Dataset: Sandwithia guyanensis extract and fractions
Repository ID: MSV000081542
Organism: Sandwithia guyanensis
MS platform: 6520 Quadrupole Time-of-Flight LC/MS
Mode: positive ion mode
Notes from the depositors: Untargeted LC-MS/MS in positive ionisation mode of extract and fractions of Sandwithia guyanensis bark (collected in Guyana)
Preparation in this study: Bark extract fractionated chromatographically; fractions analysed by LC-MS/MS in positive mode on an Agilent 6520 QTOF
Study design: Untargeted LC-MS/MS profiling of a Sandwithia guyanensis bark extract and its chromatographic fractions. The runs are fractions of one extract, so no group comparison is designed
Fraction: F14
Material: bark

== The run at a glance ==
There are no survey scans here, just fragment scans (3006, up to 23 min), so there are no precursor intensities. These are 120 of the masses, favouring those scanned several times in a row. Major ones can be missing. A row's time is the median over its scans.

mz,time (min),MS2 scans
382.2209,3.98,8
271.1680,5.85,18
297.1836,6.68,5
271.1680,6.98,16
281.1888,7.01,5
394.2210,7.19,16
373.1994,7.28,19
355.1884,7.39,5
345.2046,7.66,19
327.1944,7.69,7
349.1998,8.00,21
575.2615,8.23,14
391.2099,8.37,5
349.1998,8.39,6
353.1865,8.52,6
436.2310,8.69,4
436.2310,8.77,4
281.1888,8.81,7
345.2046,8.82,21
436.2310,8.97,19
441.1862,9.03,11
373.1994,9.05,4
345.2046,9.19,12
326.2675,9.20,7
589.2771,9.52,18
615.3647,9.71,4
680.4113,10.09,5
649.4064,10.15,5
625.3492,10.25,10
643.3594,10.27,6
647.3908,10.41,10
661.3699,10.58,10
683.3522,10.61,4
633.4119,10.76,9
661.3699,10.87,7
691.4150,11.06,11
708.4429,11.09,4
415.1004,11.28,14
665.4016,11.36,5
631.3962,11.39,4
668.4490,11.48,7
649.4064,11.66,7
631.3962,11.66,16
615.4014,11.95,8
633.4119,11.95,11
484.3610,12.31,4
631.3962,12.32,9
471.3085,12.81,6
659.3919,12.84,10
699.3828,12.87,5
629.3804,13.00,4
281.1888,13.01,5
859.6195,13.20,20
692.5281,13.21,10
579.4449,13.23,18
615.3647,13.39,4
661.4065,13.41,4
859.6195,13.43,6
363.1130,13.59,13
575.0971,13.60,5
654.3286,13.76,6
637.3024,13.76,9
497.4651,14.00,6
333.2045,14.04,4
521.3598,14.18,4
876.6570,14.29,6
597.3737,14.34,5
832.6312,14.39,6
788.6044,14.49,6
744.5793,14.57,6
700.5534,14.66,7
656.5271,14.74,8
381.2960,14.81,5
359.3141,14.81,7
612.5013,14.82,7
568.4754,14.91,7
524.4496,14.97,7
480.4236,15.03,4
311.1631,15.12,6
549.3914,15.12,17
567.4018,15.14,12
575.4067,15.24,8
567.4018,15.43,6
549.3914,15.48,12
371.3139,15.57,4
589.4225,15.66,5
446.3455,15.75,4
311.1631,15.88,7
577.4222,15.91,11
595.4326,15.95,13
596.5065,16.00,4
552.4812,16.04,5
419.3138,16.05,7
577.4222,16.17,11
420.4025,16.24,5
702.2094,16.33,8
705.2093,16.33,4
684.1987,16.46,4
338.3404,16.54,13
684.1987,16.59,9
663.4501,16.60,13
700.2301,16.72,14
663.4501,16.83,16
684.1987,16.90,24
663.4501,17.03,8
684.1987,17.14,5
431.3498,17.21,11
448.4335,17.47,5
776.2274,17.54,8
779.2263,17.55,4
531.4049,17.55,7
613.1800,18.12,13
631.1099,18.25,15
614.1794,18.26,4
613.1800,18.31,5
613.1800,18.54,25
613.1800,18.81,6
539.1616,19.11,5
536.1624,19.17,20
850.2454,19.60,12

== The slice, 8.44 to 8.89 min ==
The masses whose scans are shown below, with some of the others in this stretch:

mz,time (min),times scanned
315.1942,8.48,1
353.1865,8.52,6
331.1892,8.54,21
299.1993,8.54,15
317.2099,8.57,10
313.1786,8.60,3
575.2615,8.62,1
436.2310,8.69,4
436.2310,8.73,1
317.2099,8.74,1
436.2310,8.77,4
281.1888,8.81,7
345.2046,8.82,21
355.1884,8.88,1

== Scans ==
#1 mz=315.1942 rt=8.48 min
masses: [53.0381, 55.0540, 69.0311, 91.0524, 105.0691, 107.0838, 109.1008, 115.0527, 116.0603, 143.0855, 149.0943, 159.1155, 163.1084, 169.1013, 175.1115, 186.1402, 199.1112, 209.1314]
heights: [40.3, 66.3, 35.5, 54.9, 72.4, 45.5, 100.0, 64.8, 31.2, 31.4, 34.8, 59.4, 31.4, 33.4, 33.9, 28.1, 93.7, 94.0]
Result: The ion is C20H27O3+.

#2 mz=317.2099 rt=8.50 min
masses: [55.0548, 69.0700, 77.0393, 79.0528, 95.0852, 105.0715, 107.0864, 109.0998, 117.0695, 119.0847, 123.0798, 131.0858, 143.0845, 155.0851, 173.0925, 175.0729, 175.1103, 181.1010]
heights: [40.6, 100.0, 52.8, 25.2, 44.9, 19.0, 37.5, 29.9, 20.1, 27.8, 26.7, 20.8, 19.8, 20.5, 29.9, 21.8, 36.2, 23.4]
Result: The ion is C20H29O3+.
Chance of each structure for C20H28O3 [M+H]+: 5,6-epoxyretinoate, CC(C=CC12OC1(C)CCCC2(C)C)=CC=CC(C)=CC(=O)O 0.23 | hydroxyretinoate, CC(C=CC1=C(C)C(O)CCC1(C)C)=CC=CC(C)=CC(=O)O 0.09 | something else 0.68
Assigned peaks: 155.0851 C12H11+ | 131.0858 C10H11+ | 123.0798 C8H11O+ | 119.0847 C9H11+ | 117.0695 C9H9+ | 107.0864 C8H11+ | 95.0852 C7H11+ | 77.0393 C6H5+ | 69.0700 C5H9+ | 55.0548 C4H7+

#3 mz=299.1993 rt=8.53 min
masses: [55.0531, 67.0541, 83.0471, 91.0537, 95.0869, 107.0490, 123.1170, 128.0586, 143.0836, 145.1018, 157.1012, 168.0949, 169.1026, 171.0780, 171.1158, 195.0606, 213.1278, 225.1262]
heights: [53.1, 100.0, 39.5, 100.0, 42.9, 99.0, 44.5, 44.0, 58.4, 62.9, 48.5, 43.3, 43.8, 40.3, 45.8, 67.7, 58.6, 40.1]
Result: The ion is C20H27O2+.

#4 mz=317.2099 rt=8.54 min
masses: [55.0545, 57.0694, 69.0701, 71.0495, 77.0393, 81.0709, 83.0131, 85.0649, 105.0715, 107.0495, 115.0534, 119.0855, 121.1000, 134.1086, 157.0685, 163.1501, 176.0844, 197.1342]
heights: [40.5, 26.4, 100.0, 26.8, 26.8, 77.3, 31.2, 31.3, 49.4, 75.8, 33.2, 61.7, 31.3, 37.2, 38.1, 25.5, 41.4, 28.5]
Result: The ion is C20H29O3+.
Chance of each structure for C20H28O3 [M+H]+: 15-deoxy-PGJ2, CCCCCC=CC=C1C(=O)C=CC1CC=CCCCC(=O)O 0.09 | 5,6-epoxyretinoate, CC(C=CC12OC1(C)CCCC2(C)C)=CC=CC(C)=CC(=O)O 0.08 | something else 0.83
Assigned peaks: 134.1086 C10H14+• | 119.0855 C9H11+ | 115.0534 C9H7+ | 107.0495 C7H7O+ | 85.0649 C5H9O+ | 83.0131 C4H3O2+ | 81.0709 C6H9+ | 77.0393 C6H5+ | 71.0495 C4H7O+ | 69.0701 C5H9+ | 57.0694 C4H9+ | 55.0545 C4H7+

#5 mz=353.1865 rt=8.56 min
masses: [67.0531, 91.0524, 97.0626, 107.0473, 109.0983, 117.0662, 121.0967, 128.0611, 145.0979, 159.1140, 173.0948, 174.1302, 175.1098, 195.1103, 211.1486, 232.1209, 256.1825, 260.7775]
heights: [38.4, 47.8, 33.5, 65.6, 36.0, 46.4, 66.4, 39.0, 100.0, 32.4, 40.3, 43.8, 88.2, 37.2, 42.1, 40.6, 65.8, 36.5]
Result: Small ions: 121.0967 C4H13N2O2+, 117.0662 C4H9N2O2+.

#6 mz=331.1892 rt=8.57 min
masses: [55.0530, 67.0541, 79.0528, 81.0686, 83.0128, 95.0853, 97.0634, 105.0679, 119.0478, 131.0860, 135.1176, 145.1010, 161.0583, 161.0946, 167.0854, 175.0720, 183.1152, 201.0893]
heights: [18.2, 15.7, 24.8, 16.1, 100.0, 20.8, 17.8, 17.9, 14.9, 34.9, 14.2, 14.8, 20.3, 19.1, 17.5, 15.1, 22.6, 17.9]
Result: The ion is C20H27O4+.

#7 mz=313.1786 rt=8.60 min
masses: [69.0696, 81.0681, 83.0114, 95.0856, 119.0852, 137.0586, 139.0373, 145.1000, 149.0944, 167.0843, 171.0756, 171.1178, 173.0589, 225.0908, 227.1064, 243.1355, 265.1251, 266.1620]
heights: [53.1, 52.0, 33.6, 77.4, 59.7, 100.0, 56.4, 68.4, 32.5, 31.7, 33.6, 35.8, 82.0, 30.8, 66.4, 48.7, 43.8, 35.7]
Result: The ion is C20H25O3+.

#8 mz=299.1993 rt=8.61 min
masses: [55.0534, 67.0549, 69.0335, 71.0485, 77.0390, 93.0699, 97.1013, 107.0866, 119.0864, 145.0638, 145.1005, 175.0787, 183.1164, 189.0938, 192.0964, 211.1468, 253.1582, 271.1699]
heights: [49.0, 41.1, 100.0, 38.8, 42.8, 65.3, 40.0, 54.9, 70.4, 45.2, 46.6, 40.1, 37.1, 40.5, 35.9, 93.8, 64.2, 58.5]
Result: The ion is C20H27O2+.
Assigned peaks: 271.1699 C18H23O2+ (loss of C2H4) | 253.1582 C18H21O+ (loss of C2H6O) | 183.1164 C14H15+ | 145.1005 C11H13+ | 119.0864 C9H11+ | 107.0866 C8H11+ | 97.1013 C7H13+ | 93.0699 C7H9+ | 77.0390 C6H5+ | 71.0485 C4H7O+ | 69.0335 C4H5O+ | 67.0549 C5H7+ | 55.0534 C4H7+

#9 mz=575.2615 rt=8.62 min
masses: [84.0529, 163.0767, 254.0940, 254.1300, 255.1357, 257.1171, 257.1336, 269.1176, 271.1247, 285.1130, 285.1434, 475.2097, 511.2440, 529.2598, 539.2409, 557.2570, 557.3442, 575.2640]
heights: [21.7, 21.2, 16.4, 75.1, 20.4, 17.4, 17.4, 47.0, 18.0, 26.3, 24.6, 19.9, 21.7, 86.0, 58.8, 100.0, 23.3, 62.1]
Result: Ion formula probably C34H39O8+.
Assigned peaks: 575.2640 precursor | 539.2409 C34H35O6+ (loss of 2 H2O) | 529.2598 C33H37O6+ (loss of CH2O2) | 475.2097 C29H31O6+ | 285.1130 C17H17O4+ | 269.1176 C17H17O3+ | 257.1336 C20H17+ | 257.1171 C16H17O3+ | 254.1300 C17H18O2+• | 254.0940 C16H14O3+•

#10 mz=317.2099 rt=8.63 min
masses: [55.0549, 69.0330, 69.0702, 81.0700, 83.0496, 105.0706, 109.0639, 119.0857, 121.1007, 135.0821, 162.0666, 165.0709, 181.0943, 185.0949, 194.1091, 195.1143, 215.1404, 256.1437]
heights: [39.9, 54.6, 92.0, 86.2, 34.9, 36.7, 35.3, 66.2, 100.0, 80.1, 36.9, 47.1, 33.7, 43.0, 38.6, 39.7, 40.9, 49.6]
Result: C20H29O3+; most likely C20H28O3 as [M+H]+. No structure assigned.
Chance of each structure for C20H28O3 [M+H]+: 5,6-epoxyretinoate, CC(C=CC12OC1(C)CCCC2(C)C)=CC=CC(C)=CC(=O)O 0.31 | hydroxyretinoate, CC(C=CC1=C(C)C(O)CCC1(C)C)=CC=CC(C)=CC(=O)O 0.17 | 18-hydroxyretinoate, CC(C=CC1=C(CO)CCCC1(C)C)=CC=CC(C)=CC(=O)O 0.10 | C=CC1(C)CC2CCC3C(C)(C(=O)O)CCCC3(C)C2=CC1=O 0.10 | something else 0.32
Assigned peaks: 165.0709 C13H9+ | 162.0666 C10H10O2+• | 121.1007 C9H13+ | 119.0857 C9H11+ | 109.0639 C7H9O+ | 105.0706 C8H9+ | 83.0496 C5H7O+ | 81.0700 C6H9+ | 69.0702 C5H9+ | 69.0330 C4H5O+ | 55.0549 C4H7+

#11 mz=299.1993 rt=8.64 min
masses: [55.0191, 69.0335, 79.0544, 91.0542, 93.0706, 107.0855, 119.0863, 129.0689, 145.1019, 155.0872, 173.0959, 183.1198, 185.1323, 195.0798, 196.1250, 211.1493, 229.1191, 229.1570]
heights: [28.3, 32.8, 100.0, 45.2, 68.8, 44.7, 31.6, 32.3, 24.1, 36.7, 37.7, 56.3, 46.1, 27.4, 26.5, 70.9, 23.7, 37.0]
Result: The ion is C20H27O2+.
Assigned peaks: 196.1250 C15H16+• | 185.1323 C14H17+ | 173.0959 C12H13O+ | 145.1019 C11H13+ | 119.0863 C9H11+ | 107.0855 C8H11+ | 93.0706 C7H9+ | 91.0542 C7H7+ | 79.0544 C6H7+ | 69.0335 C4H5O+

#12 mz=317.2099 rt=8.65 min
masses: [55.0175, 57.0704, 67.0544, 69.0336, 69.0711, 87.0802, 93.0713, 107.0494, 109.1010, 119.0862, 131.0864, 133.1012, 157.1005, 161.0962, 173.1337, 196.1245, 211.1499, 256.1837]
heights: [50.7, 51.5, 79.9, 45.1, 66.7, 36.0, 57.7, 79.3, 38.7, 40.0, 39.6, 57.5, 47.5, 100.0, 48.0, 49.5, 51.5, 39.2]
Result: C20H29O3+; most likely C20H28O3 as [M+H]+. No structure assigned.
Chance of each structure for C20H28O3 [M+H]+: hydroxyretinoate, CC(C=CC1=C(C)C(O)CCC1(C)C)=CC=CC(C)=CC(=O)O 0.28 | 5,6-epoxyretinoate, CC(C=CC12OC1(C)CCCC2(C)C)=CC=CC(C)=CC(=O)O 0.14 | 18-hydroxyretinoate, CC(C=CC1=C(CO)CCCC1(C)C)=CC=CC(C)=CC(=O)O 0.14 | CC(C=C=C1C(C)(C)CC(O)CC1(C)O)=CC=CC(C)=CC=O 0.11 | 16-hydroxyretinoic acid, CC(C=CC1=C(C)CCCC1(C)CO)=CC=CC(C)=CC(=O)O 0.04 | something else 0.29
Assigned peaks: 196.1245 C15H16+• | 161.0962 C11H13O+ | 157.1005 C12H13+ | 133.1012 C10H13+ | 131.0864 C10H11+ | 119.0862 C9H11+ | 109.1010 C8H13+ | 107.0494 C7H7O+ | 87.0802 C5H11O+ | 69.0336 C4H5O+ | 67.0544 C5H7+ | 57.0704 C4H9+ | 55.0175 C3H3O+

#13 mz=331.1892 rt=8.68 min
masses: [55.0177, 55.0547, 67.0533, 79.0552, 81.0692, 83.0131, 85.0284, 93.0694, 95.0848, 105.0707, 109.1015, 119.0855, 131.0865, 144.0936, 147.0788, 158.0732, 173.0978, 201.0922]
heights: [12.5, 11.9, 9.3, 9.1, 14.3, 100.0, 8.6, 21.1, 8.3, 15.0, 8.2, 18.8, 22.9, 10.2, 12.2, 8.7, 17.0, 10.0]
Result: The ion is C20H27O4+.
Assigned peaks: 144.0936 C11H12+• | 131.0865 C10H11+ | 119.0855 C9H11+ | 109.1015 C8H13+ | 105.0707 C8H9+ | 95.0848 C7H11+ | 93.0694 C7H9+ | 85.0284 C4H5O2+ | 83.0131 C4H3O2+ | 81.0692 C6H9+ | 79.0552 C6H7+ | 67.0533 C5H7+ | 55.0547 C4H7+ | 55.0177 C3H3O+

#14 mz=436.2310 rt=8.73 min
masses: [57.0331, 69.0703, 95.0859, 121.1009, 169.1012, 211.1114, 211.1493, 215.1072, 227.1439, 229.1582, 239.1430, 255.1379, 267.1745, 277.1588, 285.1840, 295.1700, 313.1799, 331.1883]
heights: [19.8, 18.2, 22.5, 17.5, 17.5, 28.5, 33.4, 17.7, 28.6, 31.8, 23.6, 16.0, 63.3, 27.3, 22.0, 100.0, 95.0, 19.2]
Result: C23H34NO7+; most likely C23H30O7 as [M+NH4]+. No structure assigned.
Assigned peaks: 313.1799 C20H25O3+ | 295.1700 C20H23O2+ | 285.1840 C19H25O2+ | 277.1588 C20H21O+ | 267.1745 C19H23O+ | 255.1379 C17H19O2+ | 239.1430 C17H19O+ | 229.1582 C16H21O+ | 227.1439 C16H19O+ | 215.1072 C14H15O2+ | 211.1114 C15H15O+ | 169.1012 C13H13+ | 121.1009 C9H13+ | 95.0859 C7H11+ | 69.0703 C5H9+ | 57.0331 C3H5O+

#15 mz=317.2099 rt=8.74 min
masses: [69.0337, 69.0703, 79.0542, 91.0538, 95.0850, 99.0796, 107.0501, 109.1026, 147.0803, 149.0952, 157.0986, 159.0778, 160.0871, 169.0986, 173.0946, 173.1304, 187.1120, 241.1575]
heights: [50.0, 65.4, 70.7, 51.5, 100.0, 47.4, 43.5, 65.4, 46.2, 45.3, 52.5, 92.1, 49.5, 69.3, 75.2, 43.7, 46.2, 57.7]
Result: C20H29O3+; most likely C20H28O3 as [M+H]+. No structure assigned.

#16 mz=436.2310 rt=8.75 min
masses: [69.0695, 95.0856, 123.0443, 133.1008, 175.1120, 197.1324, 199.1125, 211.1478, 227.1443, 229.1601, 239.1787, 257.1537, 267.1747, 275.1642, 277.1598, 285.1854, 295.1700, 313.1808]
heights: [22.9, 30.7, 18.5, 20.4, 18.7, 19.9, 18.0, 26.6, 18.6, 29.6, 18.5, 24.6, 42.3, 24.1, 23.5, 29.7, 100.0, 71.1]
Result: C23H34NO7+; most likely C23H30O7 as [M+NH4]+. No structure assigned.
Assigned peaks: 313.1808 C20H25O3+ | 295.1700 C20H23O2+ | 285.1854 C19H25O2+ | 277.1598 C20H21O+ | 275.1642 C17H23O3+ | 267.1747 C19H23O+ | 257.1537 C17H21O2+ | 239.1787 C18H23+ | 211.1478 C16H19+ | 199.1125 C14H15O+ | 197.1324 C15H17+ | 175.1120 C12H15O+ | 133.1008 C10H13+ | 123.0443 C7H7O2+ | 95.0856 C7H11+ | 69.0695 C5H9+

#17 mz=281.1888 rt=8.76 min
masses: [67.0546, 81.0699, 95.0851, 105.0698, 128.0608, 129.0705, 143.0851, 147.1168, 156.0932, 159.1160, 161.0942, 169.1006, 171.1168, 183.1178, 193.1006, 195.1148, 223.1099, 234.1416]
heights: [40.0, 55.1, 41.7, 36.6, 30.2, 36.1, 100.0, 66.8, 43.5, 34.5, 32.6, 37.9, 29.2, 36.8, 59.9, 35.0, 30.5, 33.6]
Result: Ion formula probably C20H25O+.
Assigned peaks: 193.1006 C15H13+ (loss of C5H12O) | 183.1178 C14H15+ (loss of C6H10O) | 171.1168 C13H15+ | 169.1006 C13H13+ | 159.1160 C12H15+ | 156.0932 C12H12+• | 147.1168 C11H15+ | 143.0851 C11H11+ | 129.0705 C10H9+ | 105.0698 C8H9+ | 95.0851 C7H11+ | 81.0699 C6H9+ | 67.0546 C5H7+

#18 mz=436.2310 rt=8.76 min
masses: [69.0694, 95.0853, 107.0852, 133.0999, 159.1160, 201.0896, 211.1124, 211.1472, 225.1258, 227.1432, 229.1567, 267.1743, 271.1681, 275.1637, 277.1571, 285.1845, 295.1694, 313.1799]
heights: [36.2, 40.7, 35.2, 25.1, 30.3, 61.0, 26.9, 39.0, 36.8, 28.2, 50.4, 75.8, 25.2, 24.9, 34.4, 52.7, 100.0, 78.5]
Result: C23H34NO7+; most likely C23H30O7 as [M+NH4]+. No structure assigned.
Assigned peaks: 313.1799 C20H25O3+ | 295.1694 C20H23O2+ | 285.1845 C19H25O2+ | 275.1637 C17H23O3+ | 267.1743 C19H23O+ | 227.1432 C16H19O+ | 211.1124 C15H15O+ | 159.1160 C12H15+ | 107.0852 C8H11+ | 95.0853 C7H11+ | 69.0694 C5H9+

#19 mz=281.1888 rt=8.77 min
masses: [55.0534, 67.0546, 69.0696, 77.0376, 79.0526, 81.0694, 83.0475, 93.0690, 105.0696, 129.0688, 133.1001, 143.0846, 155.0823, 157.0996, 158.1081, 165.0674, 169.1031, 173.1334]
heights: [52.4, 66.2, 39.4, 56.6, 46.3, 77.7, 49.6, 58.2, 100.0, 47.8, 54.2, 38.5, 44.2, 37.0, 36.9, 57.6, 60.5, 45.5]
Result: Ion formula probably C20H25O+.

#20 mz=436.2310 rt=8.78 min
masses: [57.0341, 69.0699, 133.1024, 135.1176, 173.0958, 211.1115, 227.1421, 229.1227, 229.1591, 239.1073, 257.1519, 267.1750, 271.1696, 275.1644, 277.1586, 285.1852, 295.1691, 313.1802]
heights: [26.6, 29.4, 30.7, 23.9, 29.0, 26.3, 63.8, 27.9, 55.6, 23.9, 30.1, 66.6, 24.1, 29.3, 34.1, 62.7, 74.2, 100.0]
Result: C23H34NO7+; most likely C23H30O7 as [M+NH4]+. No structure assigned.
Assigned peaks: 313.1802 C20H25O3+ | 295.1691 C20H23O2+ | 285.1852 C19H25O2+ | 277.1586 C20H21O+ | 275.1644 C17H23O3+ | 271.1696 C18H23O2+ | 267.1750 C19H23O+ | 239.1073 C16H15O2+ | 229.1591 C16H21O+ | 229.1227 C15H17O2+ | 227.1421 C16H19O+ | 211.1115 C15H15O+ | 173.0958 C12H13O+ | 135.1176 C10H15+ | 69.0699 C5H9+ | 57.0341 C3H5O+

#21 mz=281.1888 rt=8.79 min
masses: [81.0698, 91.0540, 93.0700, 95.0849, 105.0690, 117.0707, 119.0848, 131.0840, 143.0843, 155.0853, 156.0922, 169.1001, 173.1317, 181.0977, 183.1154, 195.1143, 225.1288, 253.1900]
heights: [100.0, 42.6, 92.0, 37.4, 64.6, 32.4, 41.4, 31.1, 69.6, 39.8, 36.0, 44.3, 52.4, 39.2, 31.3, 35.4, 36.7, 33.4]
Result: Ion formula probably C20H25O+.

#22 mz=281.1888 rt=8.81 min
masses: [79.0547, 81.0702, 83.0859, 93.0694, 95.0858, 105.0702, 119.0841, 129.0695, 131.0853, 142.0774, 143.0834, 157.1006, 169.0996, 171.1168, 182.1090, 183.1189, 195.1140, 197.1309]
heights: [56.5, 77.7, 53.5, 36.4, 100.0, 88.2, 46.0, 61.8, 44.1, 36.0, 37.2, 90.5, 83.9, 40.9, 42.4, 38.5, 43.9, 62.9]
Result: Ion formula probably C20H25O+.
Assigned peaks: 182.1090 C14H14+• | 171.1168 C13H15+ | 157.1006 C12H13+ | 142.0774 C11H10+• | 131.0853 C10H11+ | 129.0695 C10H9+ | 105.0702 C8H9+ | 95.0858 C7H11+ | 93.0694 C7H9+ | 83.0859 C6H11+ | 81.0702 C6H9+ | 79.0547 C6H7+

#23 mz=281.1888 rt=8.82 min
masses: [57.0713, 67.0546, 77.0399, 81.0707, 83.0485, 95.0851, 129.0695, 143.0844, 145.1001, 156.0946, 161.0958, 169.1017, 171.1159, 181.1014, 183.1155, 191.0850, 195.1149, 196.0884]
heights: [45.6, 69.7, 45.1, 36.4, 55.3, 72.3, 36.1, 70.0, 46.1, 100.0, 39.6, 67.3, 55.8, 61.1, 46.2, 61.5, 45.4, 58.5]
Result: Ion formula probably C20H25O+. A better scan would help confirm this.

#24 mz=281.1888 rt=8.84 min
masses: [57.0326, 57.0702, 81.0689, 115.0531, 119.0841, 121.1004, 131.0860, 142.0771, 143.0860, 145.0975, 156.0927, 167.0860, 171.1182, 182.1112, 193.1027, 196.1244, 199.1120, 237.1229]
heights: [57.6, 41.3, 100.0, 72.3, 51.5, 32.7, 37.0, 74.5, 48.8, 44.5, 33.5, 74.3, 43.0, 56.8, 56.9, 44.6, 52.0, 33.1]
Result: Ion formula probably C20H25O+.
Assigned peaks: 199.1120 C14H15O+ (loss of C6H10) | 196.1244 C15H16+• | 167.0860 C13H11+ | 156.0927 C12H12+• | 143.0860 C11H11+ | 142.0771 C11H10+• | 131.0860 C10H11+ | 121.1004 C9H13+ | 81.0689 C6H9+ | 57.0702 C4H9+ | 57.0326 C3H5O+

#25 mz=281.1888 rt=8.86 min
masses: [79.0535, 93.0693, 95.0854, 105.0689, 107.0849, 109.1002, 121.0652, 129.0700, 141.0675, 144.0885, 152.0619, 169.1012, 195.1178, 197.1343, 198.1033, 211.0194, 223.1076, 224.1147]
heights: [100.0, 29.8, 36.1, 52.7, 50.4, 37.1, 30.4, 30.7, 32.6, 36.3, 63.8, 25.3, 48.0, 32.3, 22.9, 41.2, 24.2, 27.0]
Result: Ion formula probably C20H25O+.
Assigned peaks: 198.1033 C14H14O+• | 195.1178 C15H15+ (loss of C5H10O) | 169.1012 C13H13+ | 152.0619 C12H8+• | 129.0700 C10H9+ | 121.0652 C8H9O+ | 107.0849 C8H11+ | 95.0854 C7H11+ | 93.0693 C7H9+ | 79.0535 C6H7+

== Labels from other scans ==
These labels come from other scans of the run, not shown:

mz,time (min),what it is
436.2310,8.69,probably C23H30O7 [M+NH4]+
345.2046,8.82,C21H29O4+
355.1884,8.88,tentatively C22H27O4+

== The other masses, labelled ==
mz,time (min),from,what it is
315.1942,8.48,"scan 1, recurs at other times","probably C20H27O3+ (perhaps background, or a peak's tail)"
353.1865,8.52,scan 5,not assigned
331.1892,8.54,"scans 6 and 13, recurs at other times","probably C20H27O4+ (perhaps background, or a peak's tail)"
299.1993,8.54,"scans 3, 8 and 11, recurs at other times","probably C20H27O2+ (perhaps background, or a peak's tail)"
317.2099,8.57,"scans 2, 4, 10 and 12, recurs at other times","probably C20H28O3 [M+H]+ (perhaps background, or a peak's tail)"
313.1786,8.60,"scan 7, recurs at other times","probably C20H25O3+ (perhaps background, or a peak's tail)"
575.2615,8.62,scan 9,tentatively C34H39O8+
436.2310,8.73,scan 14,probably C23H30O7 [M+NH4]+
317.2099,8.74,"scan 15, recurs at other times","probably C20H28O3 [M+H]+ (perhaps background, or a peak's tail)"
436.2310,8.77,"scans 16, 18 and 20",probably C23H30O7 [M+NH4]+
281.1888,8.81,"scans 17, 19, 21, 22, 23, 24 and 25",tentatively C20H25O+